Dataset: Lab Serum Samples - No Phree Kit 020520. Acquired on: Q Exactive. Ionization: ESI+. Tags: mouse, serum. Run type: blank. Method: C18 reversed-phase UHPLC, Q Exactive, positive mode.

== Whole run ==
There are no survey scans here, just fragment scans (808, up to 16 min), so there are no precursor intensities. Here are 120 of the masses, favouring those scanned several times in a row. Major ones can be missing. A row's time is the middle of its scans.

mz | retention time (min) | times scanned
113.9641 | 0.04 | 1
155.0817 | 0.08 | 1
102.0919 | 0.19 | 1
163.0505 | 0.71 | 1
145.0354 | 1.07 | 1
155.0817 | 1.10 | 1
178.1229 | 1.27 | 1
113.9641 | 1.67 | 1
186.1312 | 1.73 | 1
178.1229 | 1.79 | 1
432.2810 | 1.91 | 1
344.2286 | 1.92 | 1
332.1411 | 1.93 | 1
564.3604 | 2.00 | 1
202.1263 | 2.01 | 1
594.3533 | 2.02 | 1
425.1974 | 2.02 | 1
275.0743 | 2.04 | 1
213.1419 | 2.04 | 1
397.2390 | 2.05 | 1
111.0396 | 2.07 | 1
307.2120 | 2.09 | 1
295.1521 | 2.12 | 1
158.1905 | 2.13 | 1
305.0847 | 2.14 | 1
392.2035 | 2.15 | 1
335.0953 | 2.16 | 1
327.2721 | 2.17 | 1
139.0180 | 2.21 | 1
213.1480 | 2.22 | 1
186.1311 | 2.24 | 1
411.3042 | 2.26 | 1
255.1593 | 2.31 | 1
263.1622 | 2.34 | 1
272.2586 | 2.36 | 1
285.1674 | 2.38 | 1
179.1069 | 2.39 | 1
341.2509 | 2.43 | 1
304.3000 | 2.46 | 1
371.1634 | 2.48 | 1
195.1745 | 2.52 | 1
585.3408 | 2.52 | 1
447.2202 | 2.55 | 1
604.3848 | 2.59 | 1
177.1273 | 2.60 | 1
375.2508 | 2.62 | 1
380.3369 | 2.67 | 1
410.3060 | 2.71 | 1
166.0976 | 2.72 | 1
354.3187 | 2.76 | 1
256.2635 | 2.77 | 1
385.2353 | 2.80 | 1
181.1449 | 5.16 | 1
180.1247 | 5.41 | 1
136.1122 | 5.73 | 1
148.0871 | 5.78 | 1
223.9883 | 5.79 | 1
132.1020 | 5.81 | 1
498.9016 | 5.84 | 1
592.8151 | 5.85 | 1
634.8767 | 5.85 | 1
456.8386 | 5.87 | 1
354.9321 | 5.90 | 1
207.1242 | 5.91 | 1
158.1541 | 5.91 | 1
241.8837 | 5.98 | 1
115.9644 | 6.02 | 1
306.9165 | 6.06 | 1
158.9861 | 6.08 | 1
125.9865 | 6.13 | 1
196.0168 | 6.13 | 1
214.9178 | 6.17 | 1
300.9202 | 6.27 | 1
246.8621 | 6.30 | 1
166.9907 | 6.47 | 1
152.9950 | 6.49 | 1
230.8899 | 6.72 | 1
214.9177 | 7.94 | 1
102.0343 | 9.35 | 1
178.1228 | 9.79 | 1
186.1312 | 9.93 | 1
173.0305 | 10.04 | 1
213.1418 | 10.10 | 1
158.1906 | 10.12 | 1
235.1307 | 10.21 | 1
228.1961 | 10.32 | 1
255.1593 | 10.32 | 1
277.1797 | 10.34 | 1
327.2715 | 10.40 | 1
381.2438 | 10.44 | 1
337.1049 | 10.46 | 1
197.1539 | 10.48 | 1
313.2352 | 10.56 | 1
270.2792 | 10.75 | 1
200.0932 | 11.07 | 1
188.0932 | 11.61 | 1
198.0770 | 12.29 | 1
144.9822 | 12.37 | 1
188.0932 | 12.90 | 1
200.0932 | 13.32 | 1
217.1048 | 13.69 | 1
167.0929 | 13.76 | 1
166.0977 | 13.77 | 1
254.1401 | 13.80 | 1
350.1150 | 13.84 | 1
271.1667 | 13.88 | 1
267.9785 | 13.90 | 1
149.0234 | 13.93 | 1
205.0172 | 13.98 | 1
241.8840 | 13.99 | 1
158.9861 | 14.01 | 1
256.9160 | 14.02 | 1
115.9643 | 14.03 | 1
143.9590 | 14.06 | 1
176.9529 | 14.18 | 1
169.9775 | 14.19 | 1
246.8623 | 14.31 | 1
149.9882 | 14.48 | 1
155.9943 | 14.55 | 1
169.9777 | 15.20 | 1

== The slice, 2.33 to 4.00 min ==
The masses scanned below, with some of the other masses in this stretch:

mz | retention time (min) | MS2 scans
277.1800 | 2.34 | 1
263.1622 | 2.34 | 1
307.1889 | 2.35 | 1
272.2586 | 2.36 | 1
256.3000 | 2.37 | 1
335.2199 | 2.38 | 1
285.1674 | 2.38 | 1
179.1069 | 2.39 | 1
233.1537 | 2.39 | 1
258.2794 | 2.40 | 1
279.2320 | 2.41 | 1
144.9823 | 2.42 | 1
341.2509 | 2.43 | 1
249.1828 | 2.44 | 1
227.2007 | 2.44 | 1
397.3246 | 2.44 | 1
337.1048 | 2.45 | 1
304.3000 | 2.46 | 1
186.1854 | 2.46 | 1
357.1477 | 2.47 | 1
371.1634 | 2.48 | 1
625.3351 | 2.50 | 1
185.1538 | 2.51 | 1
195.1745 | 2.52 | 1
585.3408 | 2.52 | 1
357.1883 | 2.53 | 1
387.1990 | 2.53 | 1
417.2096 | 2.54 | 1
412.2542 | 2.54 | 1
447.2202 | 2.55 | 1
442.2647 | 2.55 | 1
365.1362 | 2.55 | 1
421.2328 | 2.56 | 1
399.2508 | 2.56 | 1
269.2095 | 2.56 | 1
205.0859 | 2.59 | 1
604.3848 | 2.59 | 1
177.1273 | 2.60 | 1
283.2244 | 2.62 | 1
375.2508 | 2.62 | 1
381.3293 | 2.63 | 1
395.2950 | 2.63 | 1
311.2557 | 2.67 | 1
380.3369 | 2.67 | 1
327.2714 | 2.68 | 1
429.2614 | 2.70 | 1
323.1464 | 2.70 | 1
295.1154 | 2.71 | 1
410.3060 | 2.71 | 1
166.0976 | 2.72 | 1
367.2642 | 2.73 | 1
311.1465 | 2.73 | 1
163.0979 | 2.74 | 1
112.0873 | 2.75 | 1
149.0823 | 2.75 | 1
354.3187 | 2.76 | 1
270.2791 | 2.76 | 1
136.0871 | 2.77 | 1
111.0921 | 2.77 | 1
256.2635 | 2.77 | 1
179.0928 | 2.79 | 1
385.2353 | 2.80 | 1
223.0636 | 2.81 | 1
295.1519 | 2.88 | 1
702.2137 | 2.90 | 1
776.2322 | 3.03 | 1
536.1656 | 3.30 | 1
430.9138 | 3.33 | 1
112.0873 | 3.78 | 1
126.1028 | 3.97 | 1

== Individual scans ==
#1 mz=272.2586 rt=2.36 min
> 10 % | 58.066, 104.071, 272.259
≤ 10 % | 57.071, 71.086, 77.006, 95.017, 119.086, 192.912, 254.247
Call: [M+H]+ of C16H33NO2; a weak lead is 2-(Dodecyldimethylammonio)acetate, CCCCCCCCCCCC[N+](C)(C)CC(=O)[O-] or something close to it. Likely class: Carboxylic acids and derivatives.
Peak assignments: 57.071: C4H9+; 58.066: C3H8N+; 71.086: C5H11+; 104.071: C4H10NO2+; 119.086: C9H11+; 272.259: C16H34NO2+ (precursor)

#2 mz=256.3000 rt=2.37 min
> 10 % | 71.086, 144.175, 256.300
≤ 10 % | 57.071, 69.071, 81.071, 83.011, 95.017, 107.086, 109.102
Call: Composition C17H38N+; not identified further. Likely class: Organonitrogen compounds.
Peak assignments: 57.071: C4H9+; 69.071: C5H9+; 71.086: C5H11+; 144.175: C9H22N+; 256.300: C17H38N+ (precursor)

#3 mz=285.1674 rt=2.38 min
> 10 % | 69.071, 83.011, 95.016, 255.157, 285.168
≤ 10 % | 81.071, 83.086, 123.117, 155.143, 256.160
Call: Tentative composition C13H26NaO5+.
Peak assignments: 69.071: C5H9+; 81.071: C6H9+; 83.011: C2H4NaO2+; 83.086: C6H11+; 123.117: C9H15+; 155.143: C10H19O+; 285.168: C13H26NaO5+ (precursor)

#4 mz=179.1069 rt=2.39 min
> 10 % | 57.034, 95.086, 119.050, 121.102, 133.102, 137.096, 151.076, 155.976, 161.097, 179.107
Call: Ion C11H15O2+, likely [M+H]+ of C11H14O2; structure open.
Candidates for C11H14O2 [M+H]+, with the chance of each: 0.25 1-phenylethyl propionate, CCC(=O)OC(C)c1ccccc1; 0.75 none of these
Peak assignments: 57.034: C3H5O+; 95.086: C7H11+ loss of C4H4O2; 119.050: C8H7O+ loss of C3H8O; 121.102: C9H13+ loss of C2H2O2; 133.102: C10H13+ loss of CH2O2; 137.096: C9H13O+ loss of C2H2O; 151.076: C9H11O2+ loss of C2H4; 161.097: C11H13O+ loss of H2O; 179.107: C11H15O2+ (precursor)

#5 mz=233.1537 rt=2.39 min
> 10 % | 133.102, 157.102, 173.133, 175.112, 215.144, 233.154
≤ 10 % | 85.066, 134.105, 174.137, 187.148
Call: Composition C15H21O2+; not identified further.
Candidates, with the chance of each: 0.41 1-(2,4,6-trimethylphenyl)hexane-2,5-dione, CC(=O)CCC(=O)Cc1c(C)cc(C)cc1C as [M+H]+; 0.04 5-hydroxy-3-methyl-5-(2,4,6-trimethylphenyl)pentanoic acid, Cc1cc(C)c(C(O)CC(C)CC(=O)O)c(C)c1 as [M+H-H2O]+; 0.55 none of these
Peak assignments: 85.066: C5H9O+; 133.102: C10H13+; 157.102: C12H13+ loss of C3H8O2; 173.133: C13H17+ loss of C2H4O2; 175.112: C12H15O+ loss of C3H6O; 187.148: C14H19+ loss of CH2O2; 215.144: C15H19O+ loss of H2O; 233.154: C15H21O2+ (precursor)

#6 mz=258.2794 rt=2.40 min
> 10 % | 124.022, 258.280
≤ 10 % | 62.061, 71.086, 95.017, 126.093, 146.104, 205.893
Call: Tentative composition C16H36NO+.

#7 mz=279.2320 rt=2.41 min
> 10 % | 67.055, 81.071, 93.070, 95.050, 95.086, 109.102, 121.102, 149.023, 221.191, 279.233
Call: Composition C18H31O2+; not identified further.
Peak assignments: 67.055: C5H7+; 81.071: C6H9+; 93.070: C7H9+; 95.050: C6H7O+; 95.086: C7H11+; 109.102: C8H13+; 121.102: C9H13+; 221.191: C15H25O+ loss of C3H6O; 279.233: C18H31O2+ (precursor)

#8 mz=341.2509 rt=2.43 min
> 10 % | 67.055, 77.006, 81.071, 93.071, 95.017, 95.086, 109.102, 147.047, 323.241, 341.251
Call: Mass differences fit H2O to 323.241. By mass alone: 109.102 C8H13+, 95.086 C7H11+, 93.071 C7H9+, 81.071 C6H9+, 67.055 C5H7+. No confident formula. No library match.

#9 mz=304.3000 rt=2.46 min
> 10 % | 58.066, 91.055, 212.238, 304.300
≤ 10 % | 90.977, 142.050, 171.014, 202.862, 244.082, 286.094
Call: [M]+ of C21H38N: Benzododecinium, CCCCCCCCCCCC[N+](C)(C)Cc1ccccc1, or an isomer much like it.
Candidates for C21H38N [M]+, with the chance of each: 0.47 Benzododecinium, CCCCCCCCCCCC[N+](C)(C)Cc1ccccc1; 0.53 none of these
Peak assignments: 58.066: C3H8N+; 91.055: C7H7+; 212.238: C14H30N+ loss of C7H8; 304.300: C21H38N+ (precursor)

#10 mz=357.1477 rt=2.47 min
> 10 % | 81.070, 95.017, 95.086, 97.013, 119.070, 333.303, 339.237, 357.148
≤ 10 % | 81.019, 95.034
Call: By mass alone: 95.086 C7H11+, 81.070 C6H9+. No confident formula. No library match.

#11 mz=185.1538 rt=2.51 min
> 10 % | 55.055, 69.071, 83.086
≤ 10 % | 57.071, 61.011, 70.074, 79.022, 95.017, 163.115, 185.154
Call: Ion C11H21O2+, likely [M+H]+ of C11H20O2; structure open.
Candidates for C11H20O2 [M+H]+, with the chance of each: 0.05 6E-Nonenyl acetate, CCC=CCCCCCOC(C)=O; 0.05 3,7-dimethyloct-6-en-1-yl formate, CC(C)=CCCC(C)CCOC=O; 0.90 none of these
Peak assignments: 55.055: C4H7+; 57.071: C4H9+; 69.071: C5H9+; 83.086: C6H11+; 185.154: C11H21O2+ (precursor)

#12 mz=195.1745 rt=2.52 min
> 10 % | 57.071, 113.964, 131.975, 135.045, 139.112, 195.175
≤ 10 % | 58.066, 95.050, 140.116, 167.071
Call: Ion C13H23O+, likely [M+H]+ of C13H22O; structure open.
Peak assignments: 57.071: C4H9+; 95.050: C6H7O+; 139.112: C9H15O+ loss of C4H8; 195.175: C13H23O+ (precursor)

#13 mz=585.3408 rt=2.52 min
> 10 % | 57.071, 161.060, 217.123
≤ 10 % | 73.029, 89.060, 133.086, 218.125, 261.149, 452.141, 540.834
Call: Tentative composition C34H49O8+.
Candidates for C34H48O8 [M+H]+, with the chance of each: 0.19 Cc1cc(C=CC(=O)OCCOCCOCCOC(=O)CCc2cc(C)c(O)c(C(C)(C)C)c2)cc(C(C)(C)C)c1O (in silico); 0.81 none of these
Peak assignments: 57.071: C4H9+; 161.060: C10H9O2+; 217.123: C14H17O2+; 261.149: C16H21O3+

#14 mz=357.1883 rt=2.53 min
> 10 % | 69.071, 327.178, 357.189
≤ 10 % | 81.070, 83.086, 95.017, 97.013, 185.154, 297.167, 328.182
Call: Mass differences fit CH2O to 327.178. By mass alone: 83.086 C6H11+, 81.070 C6H9+, 69.071 C5H9+. Formula candidates: C22H29O2S+ 0.24; C16H30NaO7+ 0.13. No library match.

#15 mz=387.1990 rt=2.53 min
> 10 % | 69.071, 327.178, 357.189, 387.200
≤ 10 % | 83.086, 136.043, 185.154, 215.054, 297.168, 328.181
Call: Tentative composition C17H32NaO8+.

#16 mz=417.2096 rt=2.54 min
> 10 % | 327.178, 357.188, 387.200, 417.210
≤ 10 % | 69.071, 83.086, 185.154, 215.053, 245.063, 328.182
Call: Ion C18H34NaO9+, likely [M+Na]+ of C18H34O9; structure open. This ion alone may not settle the call.
Peak assignments: 69.071: C5H9+; 83.086: C6H11+; 185.154: C11H21O2+; 215.053: C7H12NaO6+; 327.178: C15H28NaO6+ loss of C3H6O3; 387.200: C17H32NaO8+ loss of CH2O; 417.210: C18H34NaO9+ (precursor)

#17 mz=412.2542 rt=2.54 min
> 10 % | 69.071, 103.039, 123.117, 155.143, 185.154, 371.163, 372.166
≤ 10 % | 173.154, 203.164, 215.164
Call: Elutes with scan 16, and together they fit one molecule, C18H34O9, as [M+Na]+ there and [M+NH4]+ here. So this ion is probably C18H38NO9+.
Peak assignments: 69.071: C5H9+; 103.039: C4H7O3+; 123.117: C9H15+; 155.143: C10H19O+; 173.154: C10H21O2+; 185.154: C11H21O2+; 203.164: C11H23O3+; 215.164: C12H23O3+

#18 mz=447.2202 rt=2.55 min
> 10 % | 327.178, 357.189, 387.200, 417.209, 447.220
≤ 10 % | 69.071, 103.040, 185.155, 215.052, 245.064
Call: Ion C19H36NaO10+, likely [M+Na]+ of C19H36O10; structure open. This ion alone may not settle the call.
Peak assignments: 69.071: C5H9+; 103.040: C4H7O3+; 185.155: C11H21O2+; 245.064: C8H14NaO7+; 327.178: C15H28NaO6+; 357.189: C16H30NaO7+ loss of C3H6O3; 387.200: C17H32NaO8+ loss of C2H4O2; 447.220: C19H36NaO10+ (precursor)

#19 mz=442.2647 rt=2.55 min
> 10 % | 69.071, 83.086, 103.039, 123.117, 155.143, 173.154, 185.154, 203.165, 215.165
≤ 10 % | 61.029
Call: Comes out with scan 18, and together they fit one molecule, C19H36O10, as [M+Na]+ there and [M+NH4]+ here. That would make the ion C19H40NO10+.
Peak assignments: 61.029: C2H5O2+; 69.071: C5H9+; 83.086: C6H11+; 103.039: C4H7O3+; 123.117: C9H15+; 155.143: C10H19O+; 173.154: C10H21O2+; 185.154: C11H21O2+; 203.165: C11H23O3+; 215.165: C12H23O3+

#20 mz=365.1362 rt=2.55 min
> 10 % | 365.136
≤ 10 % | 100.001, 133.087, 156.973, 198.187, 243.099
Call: Composition C20H22NaO5+; not identified further.

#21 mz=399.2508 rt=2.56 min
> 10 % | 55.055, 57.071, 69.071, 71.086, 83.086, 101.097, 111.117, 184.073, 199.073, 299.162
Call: [M+H]+ of C18H39O7P: Tri(butoxyethyl)phosphate, CCCCOCCOP(=O)(OCCOCCCC)OCCOCCCC, or an isomer much like it. Likely class: Organic phosphoric acids and derivatives.
Candidates for C18H39O7P [M+H]+, with the chance of each: 0.46 Tri(butoxyethyl)phosphate, CCCCOCCOP(=O)(OCCOCCCC)OCCOCCCC; 0.54 none of these
Peak assignments: 55.055: C4H7+; 57.071: C4H9+; 69.071: C5H9+; 71.086: C5H11+; 83.086: C6H11+; 101.097: C6H13O+; 111.117: C8H15+; 199.073: C6H16O5P+; 299.162: C12H28O6P+

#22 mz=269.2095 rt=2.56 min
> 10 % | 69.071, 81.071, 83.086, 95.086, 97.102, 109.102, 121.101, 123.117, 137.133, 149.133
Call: By mass alone: 137.133 C10H17+, 123.117 C9H15+, 121.101 C9H13+, 69.071 C5H9+. Formula candidates: C14H30NaO3+ 0.09. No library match.

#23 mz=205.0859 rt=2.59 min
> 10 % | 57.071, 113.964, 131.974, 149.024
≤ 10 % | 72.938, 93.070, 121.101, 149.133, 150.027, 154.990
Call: [M+H-H2O]+ of C12H14O4; probably Monobutyl phthalate, CCCCOC(=O)c1ccccc1C(=O)O or a near isomer.
Candidates for C12H14O4 [M+H-H2O]+, with the chance of each: 0.37 Monobutyl phthalate, CCCCOC(=O)c1ccccc1C(=O)O; 0.63 none of these
Peak assignments: 57.071: C4H9+; 149.024: C8H5O3+ loss of C4H8

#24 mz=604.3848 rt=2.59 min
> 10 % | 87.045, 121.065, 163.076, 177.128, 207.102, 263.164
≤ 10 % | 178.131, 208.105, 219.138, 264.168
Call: [M+NH4]+ of C34H50O8: Cc1cc(CCC(=O)OCCOCCOCCOC(=O)CCc2cc(C)c(O)c(C(C)(C)C)c2)cc(C(C)(C)C)c1O, or an isomer much like it.
Candidates for C34H50O8 [M+NH4]+, with the chance of each: 0.43 Cc1cc(CCC(=O)OCCOCCOCCOC(=O)CCc2cc(C)c(O)c(C(C)(C)C)c2)cc(C(C)(C)C)c1O; 0.57 none of these
Peak assignments: 87.045: C4H7O2+; 121.065: C8H9O+; 163.076: C10H11O2+; 177.128: C12H17O+; 207.102: C12H15O3+; 219.138: C14H19O2+; 263.164: C16H23O3+

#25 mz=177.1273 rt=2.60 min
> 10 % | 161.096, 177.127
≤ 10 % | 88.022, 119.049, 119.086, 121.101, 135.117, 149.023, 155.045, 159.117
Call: Composition C12H17O+; not identified further.
Peak assignments: 119.049: C8H7O+ loss of C4H10; 119.086: C9H11+ loss of C3H6O; 121.101: C9H13+ loss of C3H4O; 135.117: C10H15+ loss of C2H2O; 159.117: C12H15+ loss of H2O; 161.096: C11H13O+ loss of CH4; 177.127: C12H17O+ (precursor)

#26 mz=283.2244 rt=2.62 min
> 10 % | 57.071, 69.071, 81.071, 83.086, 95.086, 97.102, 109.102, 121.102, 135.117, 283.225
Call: By mass alone: 83.086 C6H11+, 81.071 C6H9+, 69.071 C5H9+, 57.071 C4H9+. No confident formula. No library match.

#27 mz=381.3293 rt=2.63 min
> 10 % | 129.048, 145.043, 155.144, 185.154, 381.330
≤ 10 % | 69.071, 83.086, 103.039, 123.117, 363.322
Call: By mass alone: 155.144 C10H19O+, 123.117 C9H15+, 103.039 C4H7O3+, 83.086 C6H11+, 69.071 C5H9+. No confident formula. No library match.

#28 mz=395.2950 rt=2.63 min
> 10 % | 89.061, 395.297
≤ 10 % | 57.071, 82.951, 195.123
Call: Tentative composition C27H39O2+.
Candidates for C27H38O2 [M+H]+, with the chance of each: 0.27 CC(=CCC1=C(C)C(=O)c2ccccc2C1=O)CC(C)(C)CCC(C)CC(C)C; 0.04 CC(=CCC1=C(C)C(=O)c2ccccc2C1=O)CC(C)(C)CCC(C)C(C)(C)C; 0.04 CC(=CCC1=C(C)C(=O)c2ccccc2C1=O)C(C)(C)CCCC(C)C(C)(C)C; 0.03 8-[4-[4-(2-methylpropyl)phenyl]phenyl]undecanoic acid, CCCC(CCCCCCC(=O)O)c1ccc(-c2ccc(CC(C)C)cc2)cc1; 0.62 none of these
Peak assignments: 57.071: C4H9+; 395.297: C27H39O2+ (precursor)

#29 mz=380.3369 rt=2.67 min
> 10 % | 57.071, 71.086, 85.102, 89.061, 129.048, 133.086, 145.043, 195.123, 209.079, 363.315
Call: By mass alone: 133.086 C6H13O3+, 89.061 C4H9O2+, 85.102 C6H13+, 71.086 C5H11+, 57.071 C4H9+. No confident formula. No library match.

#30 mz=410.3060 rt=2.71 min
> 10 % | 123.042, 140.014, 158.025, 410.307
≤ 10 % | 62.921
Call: Ion C27H40NO2+, likely [M+H]+ of C27H39NO2; structure open.

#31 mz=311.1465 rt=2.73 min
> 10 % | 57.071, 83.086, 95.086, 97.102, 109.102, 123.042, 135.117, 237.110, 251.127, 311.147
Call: Tentative composition C14H24NaO6+.
Peak assignments: 57.071: C4H9+; 83.086: C6H11+; 95.086: C7H11+; 97.102: C7H13+; 109.102: C8H13+; 123.042: C5H8NaO2+; 135.117: C10H15+; 237.110: C11H18NaO4+ loss of C3H6O2; 251.127: C12H20NaO4+ loss of C2H4O2; 311.147: C14H24NaO6+ (precursor)

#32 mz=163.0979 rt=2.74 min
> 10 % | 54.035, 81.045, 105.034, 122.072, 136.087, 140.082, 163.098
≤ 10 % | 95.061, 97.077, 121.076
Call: Composition C8H11N4+; not identified further.
Peak assignments: 54.035: C3H4N+; 81.045: C4H5N2+ loss of C4H6N2; 95.061: C5H7N2+ loss of C3H4N2; 97.077: C5H9N2+ loss of C3H2N2; 121.076: C7H9N2+ loss of CH2N2; 122.072: C6H8N3+ loss of C2H3N; 136.087: C7H10N3+ loss of HCN; 163.098: C8H11N4+ (precursor)

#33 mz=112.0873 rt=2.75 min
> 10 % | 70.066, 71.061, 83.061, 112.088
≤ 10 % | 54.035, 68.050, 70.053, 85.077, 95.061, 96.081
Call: Composition C5H10N3+; not identified further.
Peak assignments: 54.035: C3H4N+ loss of C2H6N2; 68.050: C4H6N+ loss of CH4N2; 70.066: C4H8N+ loss of CH2N2; 71.061: C3H7N2+ loss of C2H3N; 83.061: C4H7N2+ loss of CH3N; 85.077: C4H9N2+ loss of HCN; 95.061: C5H7N2+ loss of NH3; 112.088: C5H10N3+ (precursor)

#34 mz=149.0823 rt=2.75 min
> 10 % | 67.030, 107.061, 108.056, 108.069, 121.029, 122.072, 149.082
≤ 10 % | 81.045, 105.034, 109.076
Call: Composition C7H9N4+; not identified further.
Peak assignments: 67.030: C3H3N2+ loss of C4H6N2; 81.045: C4H5N2+ loss of C3H4N2; 107.061: C6H7N2+ loss of CH2N2; 108.056: C5H6N3+ loss of C2H3N; 108.069: C6H8N2+•; 109.076: C6H9N2+ loss of CN2; 122.072: C6H8N3+ loss of HCN; 149.082: C7H9N4+ (precursor)

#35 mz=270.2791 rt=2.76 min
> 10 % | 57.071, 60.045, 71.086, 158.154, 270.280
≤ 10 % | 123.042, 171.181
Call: Ion C17H36NO+, likely [M+H]+ of C17H35NO; structure open.
Candidates for C17H35NO [M+H]+, with the chance of each: 0.18 N,N-bis(2-ethylhexyl)formamide, CCCCC(CC)CN(C=O)CC(CC)CCCC; 0.06 N,N-dioctylformamide, CCCCCCCCN(C=O)CCCCCCCC; 0.04 N-octylnonanamide, CCCCCCCCNC(=O)CCCCCCCC; 0.72 none of these
Peak assignments: 57.071: C4H9+; 60.045: C2H6NO+; 71.086: C5H11+; 158.154: C9H20NO+; 270.280: C17H36NO+ (precursor)

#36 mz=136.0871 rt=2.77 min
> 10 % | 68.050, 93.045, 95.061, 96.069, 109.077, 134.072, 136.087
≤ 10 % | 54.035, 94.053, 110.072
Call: Composition C7H10N3+; not identified further.
Peak assignments: 54.035: C3H4N+ loss of C4H6N2; 68.050: C4H6N+ loss of C3H4N2; 93.045: C5H5N2+ loss of C2H5N; 94.053: C5H6N2+•; 95.061: C5H7N2+ loss of C2H3N; 109.077: C6H9N2+ loss of HCN; 110.072: C5H8N3+ loss of C2H2; 136.087: C7H10N3+ (precursor)

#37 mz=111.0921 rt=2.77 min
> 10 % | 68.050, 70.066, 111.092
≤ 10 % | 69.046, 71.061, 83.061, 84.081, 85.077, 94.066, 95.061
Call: Composition C6H11N2+; not identified further.
Peak assignments: 68.050: C4H6N+ loss of C2H5N; 69.046: C3H5N2+ loss of C3H6; 70.066: C4H8N+ loss of C2H3N; 71.061: C3H7N2+ loss of C3H4; 83.061: C4H7N2+ loss of C2H4; 84.081: C5H10N+ loss of HCN; 85.077: C4H9N2+ loss of C2H2; 94.066: C6H8N+ loss of NH3; 95.061: C5H7N2+ loss of CH4; 111.092: C6H11N2+ (precursor)

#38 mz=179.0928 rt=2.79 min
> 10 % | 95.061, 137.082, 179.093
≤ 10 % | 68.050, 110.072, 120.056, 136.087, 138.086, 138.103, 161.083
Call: Composition C8H11N4O+; not identified further.
Peak assignments: 95.061: C5H7N2+ loss of C3H4N2O; 110.072: C5H8N3+ loss of C3H3NO; 120.056: C6H6N3+ loss of C2H5NO; 136.087: C7H10N3+ loss of HNCO; 137.082: C6H9N4+ loss of C2H2O; 179.093: C8H11N4O+ (precursor)

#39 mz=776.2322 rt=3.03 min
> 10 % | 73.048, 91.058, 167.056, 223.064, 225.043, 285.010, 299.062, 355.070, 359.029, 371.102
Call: Likely siloxane background ion.

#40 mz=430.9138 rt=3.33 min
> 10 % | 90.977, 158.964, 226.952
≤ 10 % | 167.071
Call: Likely salt cluster ion.

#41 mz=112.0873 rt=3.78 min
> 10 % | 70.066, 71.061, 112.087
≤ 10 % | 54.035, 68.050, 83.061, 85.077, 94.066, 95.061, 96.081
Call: Composition C5H10N3+; not identified further.
Peak assignments: 54.035: C3H4N+ loss of C2H6N2; 68.050: C4H6N+ loss of CH4N2; 70.066: C4H8N+ loss of CH2N2; 71.061: C3H7N2+ loss of C2H3N; 83.061: C4H7N2+ loss of CH3N; 85.077: C4H9N2+ loss of HCN; 95.061: C5H7N2+ loss of NH3; 112.087: C5H10N3+ (precursor)

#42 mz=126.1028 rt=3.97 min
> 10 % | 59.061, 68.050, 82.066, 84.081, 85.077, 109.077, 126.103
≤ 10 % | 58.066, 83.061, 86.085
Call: Composition C6H12N3+; not identified further.
Peak assignments: 58.066: C3H8N+ loss of C3H4N2; 59.061: C2H7N2+ loss of C4H5N; 68.050: C4H6N+ loss of C2H6N2; 82.066: C5H8N+ loss of CH4N2; 83.061: C4H7N2+ loss of C2H5N; 84.081: C5H10N+ loss of CH2N2; 85.077: C4H9N2+ loss of C2H3N; 109.077: C6H9N2+ loss of NH3; 126.103: C6H12N3+ (precursor)

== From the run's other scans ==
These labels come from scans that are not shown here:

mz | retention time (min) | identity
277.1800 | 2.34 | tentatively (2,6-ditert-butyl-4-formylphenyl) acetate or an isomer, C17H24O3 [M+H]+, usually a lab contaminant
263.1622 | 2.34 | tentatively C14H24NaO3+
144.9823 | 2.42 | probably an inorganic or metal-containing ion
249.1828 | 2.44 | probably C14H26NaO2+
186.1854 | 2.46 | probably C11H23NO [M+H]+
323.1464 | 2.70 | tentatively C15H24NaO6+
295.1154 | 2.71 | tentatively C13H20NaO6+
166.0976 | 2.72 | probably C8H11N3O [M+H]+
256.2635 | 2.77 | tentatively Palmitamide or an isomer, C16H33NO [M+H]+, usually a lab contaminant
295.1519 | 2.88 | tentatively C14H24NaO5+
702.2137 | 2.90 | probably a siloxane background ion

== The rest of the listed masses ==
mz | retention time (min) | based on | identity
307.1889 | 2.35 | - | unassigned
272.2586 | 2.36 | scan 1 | tentatively 2-(Dodecyldimethylammonio)acetate or an isomer, C16H33NO2 [M+H]+, usually a lab contaminant
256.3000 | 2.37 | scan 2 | C17H38N+
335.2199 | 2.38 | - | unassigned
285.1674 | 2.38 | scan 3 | tentatively C13H26NaO5+
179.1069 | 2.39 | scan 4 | probably C11H14O2 [M+H]+
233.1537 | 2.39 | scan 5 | C15H21O2+
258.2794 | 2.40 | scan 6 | tentatively C16H36NO+
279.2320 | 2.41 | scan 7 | C18H31O2+
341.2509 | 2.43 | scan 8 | unassigned
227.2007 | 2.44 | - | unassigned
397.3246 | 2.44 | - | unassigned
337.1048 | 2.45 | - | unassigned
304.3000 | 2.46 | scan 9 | Benzododecinium or an isomer, C21H38N [M]+, usually a lab contaminant
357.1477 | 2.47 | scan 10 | unassigned
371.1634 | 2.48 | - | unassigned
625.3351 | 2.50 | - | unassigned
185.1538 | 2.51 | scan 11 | probably C11H20O2 [M+H]+
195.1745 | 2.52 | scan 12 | probably C13H22O [M+H]+
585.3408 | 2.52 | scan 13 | tentatively C34H49O8+
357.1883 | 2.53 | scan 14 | unassigned
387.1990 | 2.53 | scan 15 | tentatively C17H32NaO8+
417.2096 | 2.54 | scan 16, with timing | probably [M+Na]+ of the molecule that gives 412.2542 (C18H34O9)
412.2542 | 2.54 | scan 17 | probably C18H34O9 [M+NH4]+
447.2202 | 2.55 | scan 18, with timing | probably [M+Na]+ of the molecule that gives 442.2647 (C19H36O10)
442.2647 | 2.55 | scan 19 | probably C19H36O10 [M+NH4]+
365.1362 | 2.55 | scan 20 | probably C20H22NaO5+
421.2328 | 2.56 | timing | probably [M+Na]+ of the molecule that gives 399.2508 (Tri(butoxyethyl)phosphate or an isomer), usually a lab contaminant
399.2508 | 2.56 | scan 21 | Tri(butoxyethyl)phosphate or an isomer, C18H39O7P [M+H]+, usually a lab contaminant
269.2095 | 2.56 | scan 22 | unassigned
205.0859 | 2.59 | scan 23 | likely Monobutyl phthalate or an isomer, C12H14O4 [M+H-H2O]+, usually a lab contaminant
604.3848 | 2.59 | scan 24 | Cc1cc(CCC(=O)OCCOCCOCCOC(=O)CCc2cc(C)c(O)c(C(C)(C)C)c2)cc(C(C)(C)C)c1O or an isomer, C34H50O8 [M+NH4]+, usually a lab contaminant
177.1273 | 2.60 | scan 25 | C12H17O+
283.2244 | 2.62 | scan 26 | unassigned
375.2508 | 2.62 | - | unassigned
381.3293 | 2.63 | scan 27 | unassigned
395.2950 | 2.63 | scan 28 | tentatively C27H39O2+
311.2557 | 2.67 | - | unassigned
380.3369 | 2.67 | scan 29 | unassigned
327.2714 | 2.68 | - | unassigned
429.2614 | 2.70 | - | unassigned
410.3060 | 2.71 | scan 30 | probably C27H39NO2 [M+H]+
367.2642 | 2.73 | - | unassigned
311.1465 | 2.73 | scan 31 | tentatively C14H24NaO6+
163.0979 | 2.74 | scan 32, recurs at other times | C8H11N4+ (perhaps background, or a peak's tail)
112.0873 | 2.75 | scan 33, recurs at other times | C5H10N3+ (perhaps background, or a peak's tail)
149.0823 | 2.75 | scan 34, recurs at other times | C7H9N4+ (perhaps background, or a peak's tail)
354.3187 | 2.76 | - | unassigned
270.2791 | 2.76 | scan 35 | probably C17H35NO [M+H]+
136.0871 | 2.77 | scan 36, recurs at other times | C7H10N3+ (perhaps background, or a peak's tail)
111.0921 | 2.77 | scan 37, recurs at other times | C6H11N2+ (perhaps background, or a peak's tail)
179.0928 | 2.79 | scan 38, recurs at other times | C8H11N4O+ (perhaps background, or a peak's tail)
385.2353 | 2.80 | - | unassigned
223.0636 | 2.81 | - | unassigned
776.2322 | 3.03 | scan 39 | probably a siloxane background ion
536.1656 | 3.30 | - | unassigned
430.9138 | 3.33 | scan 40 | probably a salt cluster ion
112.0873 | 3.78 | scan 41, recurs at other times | C5H10N3+ (perhaps background, or a peak's tail)
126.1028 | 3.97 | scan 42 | C6H12N3+

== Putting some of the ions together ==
- At 2.54 min, 2 masses probably come from one molecule, C18H34O9: 412.2542 [M+NH4]+ and 417.2096 [M+Na]+.
- At 2.55 min, 2 masses probably come from one molecule, C19H36O10: 442.2647 [M+NH4]+ and 447.2202 [M+Na]+.
- At 2.56 min, 2 masses probably come from one molecule, Tri(butoxyethyl)phosphate or an isomer (C18H39O7P), usually a lab contaminant: 399.2508 [M+H]+ and 421.2328 [M+Na]+.